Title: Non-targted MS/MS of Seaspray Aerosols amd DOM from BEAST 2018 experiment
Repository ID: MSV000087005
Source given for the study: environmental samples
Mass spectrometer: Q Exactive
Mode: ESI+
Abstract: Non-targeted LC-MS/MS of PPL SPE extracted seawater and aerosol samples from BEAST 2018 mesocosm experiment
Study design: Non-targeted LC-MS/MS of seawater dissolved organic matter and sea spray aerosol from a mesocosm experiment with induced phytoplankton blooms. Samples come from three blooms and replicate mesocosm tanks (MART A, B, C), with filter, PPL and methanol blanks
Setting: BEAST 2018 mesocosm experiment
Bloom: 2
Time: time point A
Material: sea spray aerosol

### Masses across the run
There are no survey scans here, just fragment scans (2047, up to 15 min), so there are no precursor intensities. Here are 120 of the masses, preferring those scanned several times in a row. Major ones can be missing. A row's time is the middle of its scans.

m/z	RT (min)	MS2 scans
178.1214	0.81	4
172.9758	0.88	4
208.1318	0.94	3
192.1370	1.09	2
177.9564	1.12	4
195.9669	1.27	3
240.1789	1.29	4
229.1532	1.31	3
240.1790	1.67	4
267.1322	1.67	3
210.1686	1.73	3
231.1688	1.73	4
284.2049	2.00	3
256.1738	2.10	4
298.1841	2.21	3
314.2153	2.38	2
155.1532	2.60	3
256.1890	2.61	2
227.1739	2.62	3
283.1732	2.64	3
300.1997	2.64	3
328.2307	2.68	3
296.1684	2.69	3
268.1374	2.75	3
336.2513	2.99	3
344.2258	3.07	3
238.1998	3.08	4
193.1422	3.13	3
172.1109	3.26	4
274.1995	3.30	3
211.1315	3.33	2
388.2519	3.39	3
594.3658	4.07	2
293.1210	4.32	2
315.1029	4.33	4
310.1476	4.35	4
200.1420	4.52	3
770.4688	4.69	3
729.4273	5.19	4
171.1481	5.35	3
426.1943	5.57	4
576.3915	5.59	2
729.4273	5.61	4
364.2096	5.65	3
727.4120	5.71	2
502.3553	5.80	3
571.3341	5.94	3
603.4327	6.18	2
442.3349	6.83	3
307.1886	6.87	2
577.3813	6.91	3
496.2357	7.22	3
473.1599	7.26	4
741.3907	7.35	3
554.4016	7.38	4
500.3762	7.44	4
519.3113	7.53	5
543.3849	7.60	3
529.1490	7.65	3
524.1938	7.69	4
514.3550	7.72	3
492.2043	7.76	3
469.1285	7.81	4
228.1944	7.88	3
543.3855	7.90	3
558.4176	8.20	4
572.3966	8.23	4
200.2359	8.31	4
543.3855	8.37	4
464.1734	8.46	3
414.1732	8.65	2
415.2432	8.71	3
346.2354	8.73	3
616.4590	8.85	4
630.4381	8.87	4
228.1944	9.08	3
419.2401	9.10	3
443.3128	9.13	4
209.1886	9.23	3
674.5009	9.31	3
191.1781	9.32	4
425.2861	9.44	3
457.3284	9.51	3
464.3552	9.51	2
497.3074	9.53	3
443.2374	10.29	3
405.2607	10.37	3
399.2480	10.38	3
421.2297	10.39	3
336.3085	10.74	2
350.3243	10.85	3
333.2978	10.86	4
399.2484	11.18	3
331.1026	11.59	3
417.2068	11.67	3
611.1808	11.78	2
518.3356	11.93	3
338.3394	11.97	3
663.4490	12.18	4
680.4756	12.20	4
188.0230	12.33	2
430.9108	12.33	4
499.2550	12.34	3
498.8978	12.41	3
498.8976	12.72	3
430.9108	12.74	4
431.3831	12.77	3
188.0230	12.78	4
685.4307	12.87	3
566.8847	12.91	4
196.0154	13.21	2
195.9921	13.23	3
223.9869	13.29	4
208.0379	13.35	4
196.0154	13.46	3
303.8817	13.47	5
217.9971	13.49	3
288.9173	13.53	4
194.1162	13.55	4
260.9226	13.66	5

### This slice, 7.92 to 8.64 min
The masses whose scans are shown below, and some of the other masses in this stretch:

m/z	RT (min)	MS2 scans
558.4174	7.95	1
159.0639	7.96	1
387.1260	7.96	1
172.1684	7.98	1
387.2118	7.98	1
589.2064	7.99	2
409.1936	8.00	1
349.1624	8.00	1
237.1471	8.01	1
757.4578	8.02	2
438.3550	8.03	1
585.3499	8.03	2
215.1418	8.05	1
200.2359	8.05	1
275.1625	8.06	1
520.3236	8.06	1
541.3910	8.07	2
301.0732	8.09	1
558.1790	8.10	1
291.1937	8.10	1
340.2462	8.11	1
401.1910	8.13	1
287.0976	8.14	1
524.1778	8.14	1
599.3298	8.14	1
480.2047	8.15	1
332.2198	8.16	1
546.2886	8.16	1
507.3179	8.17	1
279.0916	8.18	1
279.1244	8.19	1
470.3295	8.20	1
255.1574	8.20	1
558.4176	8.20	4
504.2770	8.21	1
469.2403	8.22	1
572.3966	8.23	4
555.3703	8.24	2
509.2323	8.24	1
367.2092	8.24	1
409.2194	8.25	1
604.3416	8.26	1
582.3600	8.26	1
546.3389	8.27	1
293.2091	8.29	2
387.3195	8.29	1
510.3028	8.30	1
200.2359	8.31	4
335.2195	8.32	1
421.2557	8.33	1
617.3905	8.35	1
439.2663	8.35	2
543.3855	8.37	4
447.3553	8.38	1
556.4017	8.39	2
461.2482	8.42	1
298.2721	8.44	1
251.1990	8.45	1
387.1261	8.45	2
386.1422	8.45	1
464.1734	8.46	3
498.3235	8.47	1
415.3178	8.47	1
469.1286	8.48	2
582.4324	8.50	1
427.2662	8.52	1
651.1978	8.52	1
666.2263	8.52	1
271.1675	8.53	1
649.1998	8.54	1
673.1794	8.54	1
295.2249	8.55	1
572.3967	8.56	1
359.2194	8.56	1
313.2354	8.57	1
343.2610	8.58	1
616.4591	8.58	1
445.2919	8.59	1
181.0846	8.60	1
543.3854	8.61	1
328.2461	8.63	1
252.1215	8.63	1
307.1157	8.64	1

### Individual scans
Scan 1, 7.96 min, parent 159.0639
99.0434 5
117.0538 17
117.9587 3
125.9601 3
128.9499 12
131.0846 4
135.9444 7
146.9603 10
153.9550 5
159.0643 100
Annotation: Reads as inorganic or metal-containing ion. A better scan would help confirm this. Estimated probability 0.78.

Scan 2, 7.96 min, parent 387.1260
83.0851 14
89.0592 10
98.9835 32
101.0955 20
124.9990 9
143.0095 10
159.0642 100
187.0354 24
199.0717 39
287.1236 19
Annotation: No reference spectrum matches. No confident formula. Fragments with one fitting formula: 159.0642 C7H11O4+, 101.0955 C6H13O+, 89.0592 C4H9O2+, 83.0851 C6H11+.

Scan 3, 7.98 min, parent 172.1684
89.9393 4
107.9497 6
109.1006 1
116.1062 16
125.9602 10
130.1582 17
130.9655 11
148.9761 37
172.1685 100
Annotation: The ion is C10H22NO+.

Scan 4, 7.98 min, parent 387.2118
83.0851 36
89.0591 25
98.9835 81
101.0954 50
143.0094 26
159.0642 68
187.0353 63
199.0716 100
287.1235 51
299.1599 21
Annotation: Likely formula C16H35O8P ([M+H]+, ion C16H36O8P+). Estimated probability 0.84.
Annotated peaks: 83.0851: C6H11+ | 89.0591: C4H9O2+ | 98.9835: H4O4P+ | 101.0954: C6H13O+ | 143.0094: C2H8O5P+ | 159.0642: C7H11O4+ | 187.0353: C4H12O6P+ | 199.0716: C6H16O5P+ | 287.1235: C10H24O7P+ | 299.1599: C12H28O6P+
Structure candidates for C16H35O8P [M+H]+, most likely first: 0.21 CCCCOCCOP(=O)(OCCOCCO)OCCOCCCC (in silico) | 0.79 other

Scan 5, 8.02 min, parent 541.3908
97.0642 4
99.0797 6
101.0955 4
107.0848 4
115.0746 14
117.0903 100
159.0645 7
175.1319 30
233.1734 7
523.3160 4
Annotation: Tentatively PPG (9), CC(O)COC(C)COC(C)COC(C)COC(C)COC(C)COC(C)COC(C)COC(C)CO (C27H56O10, [M+H]+). Estimated probability 0.65.
Annotated peaks: 97.0642: C6H9O+ | 99.0797: C6H11O+ | 107.0848: C8H11+ | 115.0746: C6H11O2+ | 117.0903: C6H13O2+ | 159.0645: C7H11O4+ | 175.1319: C9H19O3+ | 233.1734: C12H25O4+
Structure candidates for C27H56O10 [M+H]+, most likely first: 0.65 PPG (9), CC(O)COC(C)COC(C)COC(C)COC(C)COC(C)COC(C)COC(C)COC(C)CO | 0.35 other

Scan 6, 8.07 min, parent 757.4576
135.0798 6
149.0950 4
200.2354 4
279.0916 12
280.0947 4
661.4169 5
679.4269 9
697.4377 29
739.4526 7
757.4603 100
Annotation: Likely formula C42H64N2O10 ([M+H]+, ion C42H65N2O10+). A better scan would help confirm this. Estimated probability 0.70.
Annotated peaks: 135.0798: C9H11O+ | 149.0950: C10H13O+ | 200.2354: C13H30N+ | 661.4169: C40H57N2O6+ | 679.4269: C40H59N2O7+ | 697.4377: C40H61N2O8+ | 757.4603: C42H65N2O10+ (precursor)

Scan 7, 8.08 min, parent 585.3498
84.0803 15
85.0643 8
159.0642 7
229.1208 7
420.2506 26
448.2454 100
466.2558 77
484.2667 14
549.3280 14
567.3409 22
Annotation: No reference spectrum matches. No confident formula. Neutral losses: 2 H2O to 549.3280. Fragments with one fitting formula: 159.0642 C7H11O4+, 85.0643 C5H9O+, 84.0803 C5H10N+.

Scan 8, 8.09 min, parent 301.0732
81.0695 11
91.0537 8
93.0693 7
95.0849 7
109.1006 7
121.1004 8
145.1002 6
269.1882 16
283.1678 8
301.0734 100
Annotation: Ion formula probably C18H15NaOP+. This ion alone may not settle the call.

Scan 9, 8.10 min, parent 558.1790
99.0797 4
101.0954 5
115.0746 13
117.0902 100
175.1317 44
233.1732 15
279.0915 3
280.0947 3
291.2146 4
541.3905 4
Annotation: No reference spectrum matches. Tentative formulas, best first: C24H32NO14+ 0.30. Fragments with one fitting formula: 117.0902 C6H13O2+, 115.0746 C6H11O2+.

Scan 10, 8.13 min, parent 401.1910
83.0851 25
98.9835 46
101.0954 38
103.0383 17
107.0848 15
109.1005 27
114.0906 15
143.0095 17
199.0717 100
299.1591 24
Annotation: Ion formula probably C16H34O9P+. Estimated probability 0.68.
Annotated peaks: 83.0851: C6H11+ | 98.9835: H4O4P+ | 101.0954: C6H13O+ | 103.0383: C4H7O3+ | 107.0848: C8H11+ | 109.1005: C8H13+ | 143.0095: C2H8O5P+ | 199.0717: C6H16O5P+ | 299.1591: C12H28O6P+
Structure candidates for C16H33O9P [M+H]+, most likely first: 0.12 CCCCOCCOP(=O)(OCCOCCCC)OCCOCC(=O)O (in silico) | 0.88 other

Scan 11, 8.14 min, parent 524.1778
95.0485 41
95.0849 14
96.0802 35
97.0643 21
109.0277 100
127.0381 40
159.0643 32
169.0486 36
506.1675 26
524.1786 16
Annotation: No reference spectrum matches. Tentative formulas, best first: C30H26N3O6+ 0.75. If right, neutral C30H25N3O6, [M+H]+. Assuming C30H26N3O6+: peaks explained: 506.1675 C30H24N3O5+, 169.0486 C8H9O4+, 159.0643 C7H11O4+, 127.0381 C6H7O3+, 109.0277 C6H5O2+, 97.0643 C6H9O+, 96.0802 C6H10N+, 95.0849 C7H11+, 95.0485 C6H7O+. Neutral losses: H2O to 506.1675.

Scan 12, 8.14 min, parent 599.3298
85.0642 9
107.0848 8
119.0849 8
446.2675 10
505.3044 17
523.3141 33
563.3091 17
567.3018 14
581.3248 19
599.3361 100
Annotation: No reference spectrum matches. No confident formula. Neutral losses: 2 H2O to 563.3091. Fragments with one fitting formula: 119.0849 C9H11+, 107.0848 C8H11+, 85.0642 C5H9O+.

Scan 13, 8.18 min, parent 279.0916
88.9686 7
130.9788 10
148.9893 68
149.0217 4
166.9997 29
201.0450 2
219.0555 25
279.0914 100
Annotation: Likely calcium adduct ion: CaC16H17NO+. Estimated probability 0.70.

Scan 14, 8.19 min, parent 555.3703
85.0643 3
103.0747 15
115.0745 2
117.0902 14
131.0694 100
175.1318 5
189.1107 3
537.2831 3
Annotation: Ion formula probably C27H55O11+. Estimated probability 0.85.
Annotated peaks: 103.0747: C5H11O2+ | 117.0902: C6H13O2+ | 131.0694: C6H11O3+ | 175.1318: C9H19O3+

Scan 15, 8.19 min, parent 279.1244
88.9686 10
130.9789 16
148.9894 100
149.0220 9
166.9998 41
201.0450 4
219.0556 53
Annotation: Likely formula C12H22O5S ([M+H]+, ion C12H23O5S+). Estimated probability 0.72.
Annotated peaks: 88.9686: C2HO2S+ | 130.9789: C4H3O3S+ | 148.9894: C4H5O4S+ | 166.9998: C4H7O5S+
Structure candidates for C12H22O5S [M+H]+, most likely first: 0.18 CC(C)(C)OC(=O)CS(=O)CC(=O)OC(C)(C)C | 0.82 other

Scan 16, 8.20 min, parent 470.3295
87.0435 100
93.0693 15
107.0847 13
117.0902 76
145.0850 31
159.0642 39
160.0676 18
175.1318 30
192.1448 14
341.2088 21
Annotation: Likely formula C22H44O9 ([M+NH4]+, ion C22H48NO9+). A better scan would help confirm this. Estimated probability 0.91.
Annotated peaks: 87.0435: C4H7O2+ | 93.0693: C7H9+ | 107.0847: C8H11+ | 117.0902: C6H13O2+ | 145.0850: C7H13O3+ | 159.0642: C7H11O4+ | 175.1318: C9H19O3+

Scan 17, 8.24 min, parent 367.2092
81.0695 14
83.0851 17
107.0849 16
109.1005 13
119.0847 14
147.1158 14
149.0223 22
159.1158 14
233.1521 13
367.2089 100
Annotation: Likely formula C20H30O6 ([M+H]+, ion C20H31O6+). Estimated probability 0.83.
Annotated peaks: 81.0695: C6H9+ | 83.0851: C6H11+ | 107.0849: C8H11+ | 109.1005: C8H13+ | 119.0847: C9H11+ | 147.1158: C11H15+ | 149.0223: C8H5O3+ | 159.1158: C12H15+ | 233.1521: C15H21O2+ | 367.2089: C20H31O6+ (precursor)

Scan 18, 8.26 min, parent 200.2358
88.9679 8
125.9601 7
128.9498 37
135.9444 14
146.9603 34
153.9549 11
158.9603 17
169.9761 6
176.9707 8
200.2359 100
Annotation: Ion formula probably C13H30N+. The call may need more than this one scan. Some main peaks are unassigned, so the spectrum may be mixed.

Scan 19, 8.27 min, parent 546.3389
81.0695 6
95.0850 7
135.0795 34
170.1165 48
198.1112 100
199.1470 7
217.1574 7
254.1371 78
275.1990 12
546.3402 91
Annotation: The ion is best explained as C31H48NO7+.
Annotated peaks: 81.0695: C6H9+ | 95.0850: C7H11+ | 135.0795: C9H11O+ | 170.1165: C9H16NO2+ | 198.1112: C10H16NO3+ | 199.1470: C15H19+ | 217.1574: C15H21O+ | 254.1371: C13H20NO4+ | 275.1990: C18H27O2+ | 546.3402: C31H48NO7+ (precursor)

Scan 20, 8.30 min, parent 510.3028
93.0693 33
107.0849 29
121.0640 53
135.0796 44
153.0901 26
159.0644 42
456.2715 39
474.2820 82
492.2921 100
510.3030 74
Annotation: The ion is C27H44NO8+. Estimated probability 1.00.
Annotated peaks: 93.0693: C7H9+ | 107.0849: C8H11+ | 121.0640: C8H9O+ | 135.0796: C9H11O+ | 153.0901: C9H13O2+ | 159.0644: C7H11O4+ | 456.2715: C27H38NO5+ | 474.2820: C27H40NO6+ | 492.2921: C27H42NO7+ | 510.3030: C27H44NO8+ (precursor)

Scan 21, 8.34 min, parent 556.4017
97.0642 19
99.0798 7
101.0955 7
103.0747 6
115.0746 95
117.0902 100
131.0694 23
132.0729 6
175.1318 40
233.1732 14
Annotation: Likely formula C27H54O10 ([M+NH4]+, ion C27H58NO10+). Estimated probability 0.93.
Annotated peaks: 97.0642: C6H9O+ | 99.0798: C6H11O+ | 101.0955: C6H13O+ | 103.0747: C5H11O2+ | 115.0746: C6H11O2+ | 117.0902: C6H13O2+ | 131.0694: C6H11O3+ | 175.1318: C9H19O3+ | 233.1732: C12H25O4+

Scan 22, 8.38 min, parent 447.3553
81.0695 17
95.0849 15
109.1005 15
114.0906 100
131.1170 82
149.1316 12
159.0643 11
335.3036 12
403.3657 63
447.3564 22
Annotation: Likely formula C27H46N2O3 ([M+H]+, ion C27H47N2O3+). Estimated probability 0.98.
Annotated peaks: 81.0695: C6H9+ | 95.0849: C7H11+ | 109.1005: C8H13+ | 114.0906: C6H12NO+ | 131.1170: C6H15N2O+ | 149.1316: C11H17+ | 335.3036: C21H39N2O+ | 403.3657: C26H47N2O+ | 447.3564: C27H47N2O3+ (precursor)

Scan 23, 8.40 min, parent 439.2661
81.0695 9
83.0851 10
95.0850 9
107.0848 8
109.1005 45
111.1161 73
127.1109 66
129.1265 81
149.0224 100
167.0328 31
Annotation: Likely formula C24H38O7 ([M+H]+, ion C24H39O7+). Estimated probability 0.98.
Annotated peaks: 81.0695: C6H9+ | 83.0851: C6H11+ | 95.0850: C7H11+ | 107.0848: C8H11+ | 109.1005: C8H13+ | 111.1161: C8H15+ | 127.1109: C8H15O+ | 129.1265: C8H17O+ | 149.0224: C8H5O3+ | 167.0328: C8H7O4+

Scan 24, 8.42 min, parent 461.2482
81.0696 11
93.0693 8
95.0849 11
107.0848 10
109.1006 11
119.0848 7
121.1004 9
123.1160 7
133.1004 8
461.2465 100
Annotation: Elutes with scan 23, and the two masses fit one molecule, C24H38O7, as [M+H]+ there and [M+Na]+ here. The ion is then C24H38NaO7+.
Annotated peaks: 81.0696: C6H9+ | 93.0693: C7H9+ | 95.0849: C7H11+ | 107.0848: C8H11+ | 109.1006: C8H13+ | 119.0848: C9H11+ | 121.1004: C9H13+ | 123.1160: C9H15+ | 133.1004: C10H13+ | 461.2465: C24H38NaO7+ (precursor)

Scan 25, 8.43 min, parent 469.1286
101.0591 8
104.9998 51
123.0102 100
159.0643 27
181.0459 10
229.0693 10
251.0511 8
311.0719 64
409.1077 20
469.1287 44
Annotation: The ion is C19H26NaO12+. A better scan would help confirm this.

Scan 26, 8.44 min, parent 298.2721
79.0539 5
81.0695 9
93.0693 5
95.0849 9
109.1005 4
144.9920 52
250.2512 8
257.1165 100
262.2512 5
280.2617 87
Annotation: Likely formula C18H35NO2 ([M+H]+, ion C18H36NO2+). Some main peaks are unassigned, so the spectrum may be mixed.

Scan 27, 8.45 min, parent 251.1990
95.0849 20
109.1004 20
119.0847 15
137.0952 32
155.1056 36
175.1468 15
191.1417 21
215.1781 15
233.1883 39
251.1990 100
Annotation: The ion is C16H27O2+. Estimated probability 1.00.
Annotated peaks: 95.0849: C7H11+ | 109.1004: C8H13+ | 119.0847: C9H11+ | 137.0952: C9H13O+ | 155.1056: C9H15O2+ | 175.1468: C13H19+ | 191.1417: C13H19O+ | 215.1781: C16H23+ | 233.1883: C16H25O+ | 251.1990: C16H27O2+ (precursor)

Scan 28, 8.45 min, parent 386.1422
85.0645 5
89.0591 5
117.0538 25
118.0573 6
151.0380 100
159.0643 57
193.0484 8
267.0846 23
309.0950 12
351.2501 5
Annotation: Likely formula C17H20O9 ([M+NH4]+, ion C17H24NO9+). Estimated probability 1.00.
Annotated peaks: 85.0645: C5H9O+ | 89.0591: C4H9O2+ | 117.0538: C5H9O3+ | 151.0380: C8H7O3+ | 159.0643: C7H11O4+ | 193.0484: C10H9O4+ | 267.0846: C13H15O6+ | 309.0950: C15H17O7+

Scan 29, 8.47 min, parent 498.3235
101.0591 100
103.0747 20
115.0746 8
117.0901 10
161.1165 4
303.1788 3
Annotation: Likely formula C23H44O10 ([M+NH4]+, ion C23H48NO10+). Estimated probability 0.74.
Annotated peaks: 101.0591: C5H9O2+ | 103.0747: C5H11O2+ | 115.0746: C6H11O2+ | 117.0901: C6H13O2+

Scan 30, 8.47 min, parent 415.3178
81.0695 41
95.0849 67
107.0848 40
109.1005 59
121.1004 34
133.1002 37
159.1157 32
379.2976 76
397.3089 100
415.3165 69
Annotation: The ion is C27H43O3+. Estimated probability 1.00.
Annotated peaks: 81.0695: C6H9+ | 95.0849: C7H11+ | 107.0848: C8H11+ | 109.1005: C8H13+ | 121.1004: C9H13+ | 133.1002: C10H13+ | 159.1157: C12H15+ | 379.2976: C27H39O+ | 415.3165: C27H43O3+ (precursor)

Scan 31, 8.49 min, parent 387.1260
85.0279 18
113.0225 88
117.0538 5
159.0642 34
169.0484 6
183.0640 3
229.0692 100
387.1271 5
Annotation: Ion formula probably C17H23O10+. Estimated probability 0.72.
Annotated peaks: 85.0279: C4H5O2+ | 113.0225: C5H5O3+ | 117.0538: C5H9O3+ | 159.0642: C7H11O4+ | 169.0484: C8H9O4+ | 229.0692: C10H13O6+ | 387.1271: C17H23O10+ (precursor)

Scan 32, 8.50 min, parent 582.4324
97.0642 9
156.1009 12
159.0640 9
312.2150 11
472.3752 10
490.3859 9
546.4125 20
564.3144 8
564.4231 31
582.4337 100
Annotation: The ion is C33H60NO7+. Estimated probability 0.94.
Annotated peaks: 97.0642: C6H9O+ | 156.1009: C8H14NO2+ | 159.0640: C7H11O4+ | 312.2150: C17H30NO4+ | 472.3752: C30H50NO3+ | 490.3859: C30H52NO4+ | 546.4125: C33H56NO5+ | 564.4231: C33H58NO6+ | 582.4337: C33H60NO7+ (precursor)

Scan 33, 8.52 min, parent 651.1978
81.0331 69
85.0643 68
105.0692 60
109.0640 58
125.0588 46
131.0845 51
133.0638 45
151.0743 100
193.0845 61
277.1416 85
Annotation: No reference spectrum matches. Tentative formulas, best first: C29H35N2O15+ 0.13. Fragments with one fitting formula: 151.0743 C9H11O2+, 131.0845 C10H11+, 125.0588 C7H9O2+, 109.0640 C7H9O+, 105.0692 C8H9+, 85.0643 C5H9O+, 81.0331 C5H5O+.

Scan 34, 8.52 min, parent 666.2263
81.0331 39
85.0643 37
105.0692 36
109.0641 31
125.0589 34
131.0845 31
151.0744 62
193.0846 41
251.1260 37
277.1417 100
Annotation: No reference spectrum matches. Tentative formulas, best first: C31H41NO13P+ 0.18. Fragments with one fitting formula: 151.0744 C9H11O2+, 131.0845 C10H11+, 125.0589 C7H9O2+, 109.0641 C7H9O+, 105.0692 C8H9+, 85.0643 C5H9O+, 81.0331 C5H5O+.

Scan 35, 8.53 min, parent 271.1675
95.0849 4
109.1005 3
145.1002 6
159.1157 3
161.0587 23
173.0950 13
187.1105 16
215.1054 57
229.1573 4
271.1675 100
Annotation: The ion is C18H23O2+. Estimated probability 1.00.
Annotated peaks: 95.0849: C7H11+ | 109.1005: C8H13+ | 145.1002: C11H13+ | 159.1157: C12H15+ | 161.0587: C10H9O2+ | 173.0950: C12H13O+ | 187.1105: C13H15O+ | 215.1054: C14H15O2+ | 229.1573: C16H21O+ | 271.1675: C18H23O2+ (precursor)

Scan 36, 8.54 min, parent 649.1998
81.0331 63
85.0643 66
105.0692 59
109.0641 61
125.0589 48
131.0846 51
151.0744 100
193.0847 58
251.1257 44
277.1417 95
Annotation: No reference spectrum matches. Tentative formulas, best first: C36H34NaO10+ 0.30. Fragments with one fitting formula: 151.0744 C9H11O2+, 131.0846 C10H11+, 125.0589 C7H9O2+, 109.0641 C7H9O+, 105.0692 C8H9+, 85.0643 C5H9O+, 81.0331 C5H5O+.

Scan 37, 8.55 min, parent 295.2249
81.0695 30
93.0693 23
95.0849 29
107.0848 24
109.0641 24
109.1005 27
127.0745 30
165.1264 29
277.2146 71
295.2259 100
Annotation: The ion is C18H31O3+. Estimated probability 1.00.
Annotated peaks: 81.0695: C6H9+ | 93.0693: C7H9+ | 95.0849: C7H11+ | 107.0848: C8H11+ | 109.0641: C7H9O+ | 109.1005: C8H13+ | 127.0745: C7H11O2+ | 165.1264: C11H17O+ | 277.2146: C18H29O2+ | 295.2259: C18H31O3+ (precursor)

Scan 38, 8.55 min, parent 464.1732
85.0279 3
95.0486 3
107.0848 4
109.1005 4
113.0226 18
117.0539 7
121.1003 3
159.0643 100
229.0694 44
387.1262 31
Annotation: Likely formula C19H26O12 ([M+NH4]+, ion C19H30NO12+). Estimated probability 0.97.
Annotated peaks: 113.0226: C5H5O3+ | 117.0539: C5H9O3+ | 159.0643: C7H11O4+ | 229.0694: C10H13O6+ | 387.1262: C17H23O10+

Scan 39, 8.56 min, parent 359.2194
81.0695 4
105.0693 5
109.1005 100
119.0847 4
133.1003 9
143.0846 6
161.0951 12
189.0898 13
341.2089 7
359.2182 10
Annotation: The ion is C22H31O4+. Estimated probability 1.00.
Annotated peaks: 81.0695: C6H9+ | 105.0693: C8H9+ | 109.1005: C8H13+ | 133.1003: C10H13+ | 143.0846: C11H11+ | 161.0951: C11H13O+ | 189.0898: C12H13O2+ | 341.2089: C22H29O3+ | 359.2182: C22H31O4+ (precursor)

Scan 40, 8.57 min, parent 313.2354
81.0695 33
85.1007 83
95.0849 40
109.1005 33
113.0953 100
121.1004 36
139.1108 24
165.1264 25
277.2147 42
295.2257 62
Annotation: The ion is C18H33O4+. Estimated probability 0.99.
Annotated peaks: 81.0695: C6H9+ | 85.1007: C6H13+ | 95.0849: C7H11+ | 109.1005: C8H13+ | 113.0953: C7H13O+ | 121.1004: C9H13+ | 139.1108: C9H15O+ | 165.1264: C11H17O+ | 277.2147: C18H29O2+ | 295.2257: C18H31O3+

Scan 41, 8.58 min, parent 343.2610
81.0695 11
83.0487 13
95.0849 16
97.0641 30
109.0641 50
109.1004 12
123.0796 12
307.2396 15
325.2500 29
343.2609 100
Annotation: Likely formula C23H34O2 ([M+H]+, ion C23H35O2+). Estimated probability 0.74.
Annotated peaks: 81.0695: C6H9+ | 83.0487: C5H7O+ | 95.0849: C7H11+ | 97.0641: C6H9O+ | 109.0641: C7H9O+ | 109.1004: C8H13+ | 123.0796: C8H11O+ | 307.2396: C23H31+ | 325.2500: C23H33O+ | 343.2609: C23H35O2+ (precursor)

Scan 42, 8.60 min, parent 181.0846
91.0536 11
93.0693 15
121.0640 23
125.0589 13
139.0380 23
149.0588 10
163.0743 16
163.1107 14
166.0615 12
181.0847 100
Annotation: The ion is C10H13O3+. Estimated probability 1.00.
Annotated peaks: 91.0536: C7H7+ | 93.0693: C7H9+ | 121.0640: C8H9O+ | 125.0589: C7H9O2+ | 139.0380: C7H7O3+ | 149.0588: C9H9O2+ | 163.0743: C10H11O2+ | 166.0615: C9H10O3+• | 181.0847: C10H13O3+ (precursor)

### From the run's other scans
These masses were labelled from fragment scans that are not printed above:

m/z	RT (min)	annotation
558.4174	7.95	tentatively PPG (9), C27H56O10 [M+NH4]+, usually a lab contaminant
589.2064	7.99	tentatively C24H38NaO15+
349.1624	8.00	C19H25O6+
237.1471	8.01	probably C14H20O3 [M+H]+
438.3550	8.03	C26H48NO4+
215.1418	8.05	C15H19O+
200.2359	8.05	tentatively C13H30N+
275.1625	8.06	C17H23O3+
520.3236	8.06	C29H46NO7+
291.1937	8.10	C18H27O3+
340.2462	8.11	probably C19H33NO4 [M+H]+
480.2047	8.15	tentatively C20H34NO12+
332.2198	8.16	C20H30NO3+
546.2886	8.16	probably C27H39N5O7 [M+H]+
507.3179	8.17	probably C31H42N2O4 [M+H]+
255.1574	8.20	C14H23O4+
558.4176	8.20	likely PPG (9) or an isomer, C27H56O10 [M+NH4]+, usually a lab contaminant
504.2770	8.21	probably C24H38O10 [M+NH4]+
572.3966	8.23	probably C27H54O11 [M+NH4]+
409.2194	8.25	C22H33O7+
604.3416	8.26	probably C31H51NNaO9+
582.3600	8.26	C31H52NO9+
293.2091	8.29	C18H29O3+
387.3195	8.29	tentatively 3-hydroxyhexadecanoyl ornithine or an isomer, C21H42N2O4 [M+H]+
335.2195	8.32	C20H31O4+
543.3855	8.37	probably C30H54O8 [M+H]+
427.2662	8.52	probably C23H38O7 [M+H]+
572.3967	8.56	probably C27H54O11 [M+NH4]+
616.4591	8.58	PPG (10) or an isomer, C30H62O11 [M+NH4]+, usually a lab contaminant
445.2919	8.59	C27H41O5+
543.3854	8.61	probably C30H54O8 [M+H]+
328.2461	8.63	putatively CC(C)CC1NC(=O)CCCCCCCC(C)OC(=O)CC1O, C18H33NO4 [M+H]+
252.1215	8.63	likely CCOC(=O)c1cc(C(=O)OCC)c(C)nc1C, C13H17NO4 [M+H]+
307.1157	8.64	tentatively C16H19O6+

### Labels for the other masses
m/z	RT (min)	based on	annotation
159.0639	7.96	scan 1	probably an inorganic or metal-containing ion
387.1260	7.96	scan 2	unassigned
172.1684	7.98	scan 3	probably C10H22NO+
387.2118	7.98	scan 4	probably C16H35O8P [M+H]+
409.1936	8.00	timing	probably [M+Na]+ of the molecule that gives 387.2118 (C16H35O8P)
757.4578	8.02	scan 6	probably C42H64N2O10 [M+H]+
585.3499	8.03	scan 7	unassigned
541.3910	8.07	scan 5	tentatively PPG (9), C27H56O10 [M+H]+, usually a lab contaminant
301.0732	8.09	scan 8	tentatively C18H15NaOP+
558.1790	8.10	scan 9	unassigned
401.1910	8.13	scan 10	tentatively C16H34O9P+
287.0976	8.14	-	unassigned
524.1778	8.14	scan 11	unassigned
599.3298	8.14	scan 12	unassigned
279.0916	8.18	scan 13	probably a calcium adduct ion
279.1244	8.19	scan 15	probably C12H22O5S [M+H]+
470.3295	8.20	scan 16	probably C22H44O9 [M+NH4]+
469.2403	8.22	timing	probably [M+H-H2O]+ of the molecule that gives 504.2770 (C24H38O10)
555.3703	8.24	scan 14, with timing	probably [M+H]+ of the molecule that gives 572.3966 (C27H54O11)
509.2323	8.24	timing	probably [M+Na]+ of the molecule that gives 504.2770 (C24H38O10)
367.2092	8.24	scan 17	probably C20H30O6 [M+H]+
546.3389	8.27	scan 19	C31H48NO7+
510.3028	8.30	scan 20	C27H44NO8+
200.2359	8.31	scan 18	tentatively C13H30N+ (the spectrum may be mixed)
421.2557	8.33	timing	probably [M+H-H2O]+ of the molecule that gives 439.2663 (C24H38O7)
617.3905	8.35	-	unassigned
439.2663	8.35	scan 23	probably C24H38O7 [M+H]+
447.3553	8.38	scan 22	probably C27H46N2O3 [M+H]+
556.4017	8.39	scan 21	probably C27H54O10 [M+NH4]+
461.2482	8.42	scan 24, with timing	probably [M+Na]+ of the molecule that gives 439.2663 (C24H38O7)
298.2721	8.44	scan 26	probably C18H35NO2 [M+H]+ (the spectrum may be mixed)
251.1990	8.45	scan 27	C16H27O2+
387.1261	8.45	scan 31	tentatively C17H23O10+
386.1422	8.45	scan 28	probably C17H20O9 [M+NH4]+
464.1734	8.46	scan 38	probably C19H26O12 [M+NH4]+
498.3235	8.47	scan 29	probably C23H44O10 [M+NH4]+
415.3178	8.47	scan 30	C27H43O3+
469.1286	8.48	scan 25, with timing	probably [M+Na]+ of the molecule that gives 464.1734 (C19H26O12)
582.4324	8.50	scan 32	C33H60NO7+
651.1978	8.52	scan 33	unassigned
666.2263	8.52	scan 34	unassigned
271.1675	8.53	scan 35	C18H23O2+
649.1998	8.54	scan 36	unassigned
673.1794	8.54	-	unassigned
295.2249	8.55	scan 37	C18H31O3+
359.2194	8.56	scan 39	C22H31O4+
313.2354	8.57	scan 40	C18H33O4+
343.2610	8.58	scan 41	probably C23H34O2 [M+H]+
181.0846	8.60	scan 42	C10H13O3+

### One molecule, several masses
- At 7.98 min, 2 masses probably come from one molecule, C16H35O8P: 387.2118 [M+H]+ and 409.1936 [M+Na]+.
- At 8.21 min, 3 masses probably come from one molecule, C24H38O10: 504.2770 [M+NH4]+, 509.2323 [M+Na]+ and 469.2403 [M+H-H2O]+.
- At 8.23 min, 2 masses probably come from one molecule, C27H54O11: 572.3966 [M+NH4]+ and 555.3703 [M+H]+.
- At 8.35 min, 3 masses probably come from one molecule, C24H38O7: 439.2663 [M+H]+, 461.2482 [M+Na]+ and 421.2557 [M+H-H2O]+.
- At 8.46 min, 2 masses probably come from one molecule, C19H26O12: 464.1734 [M+NH4]+ and 469.1286 [M+Na]+.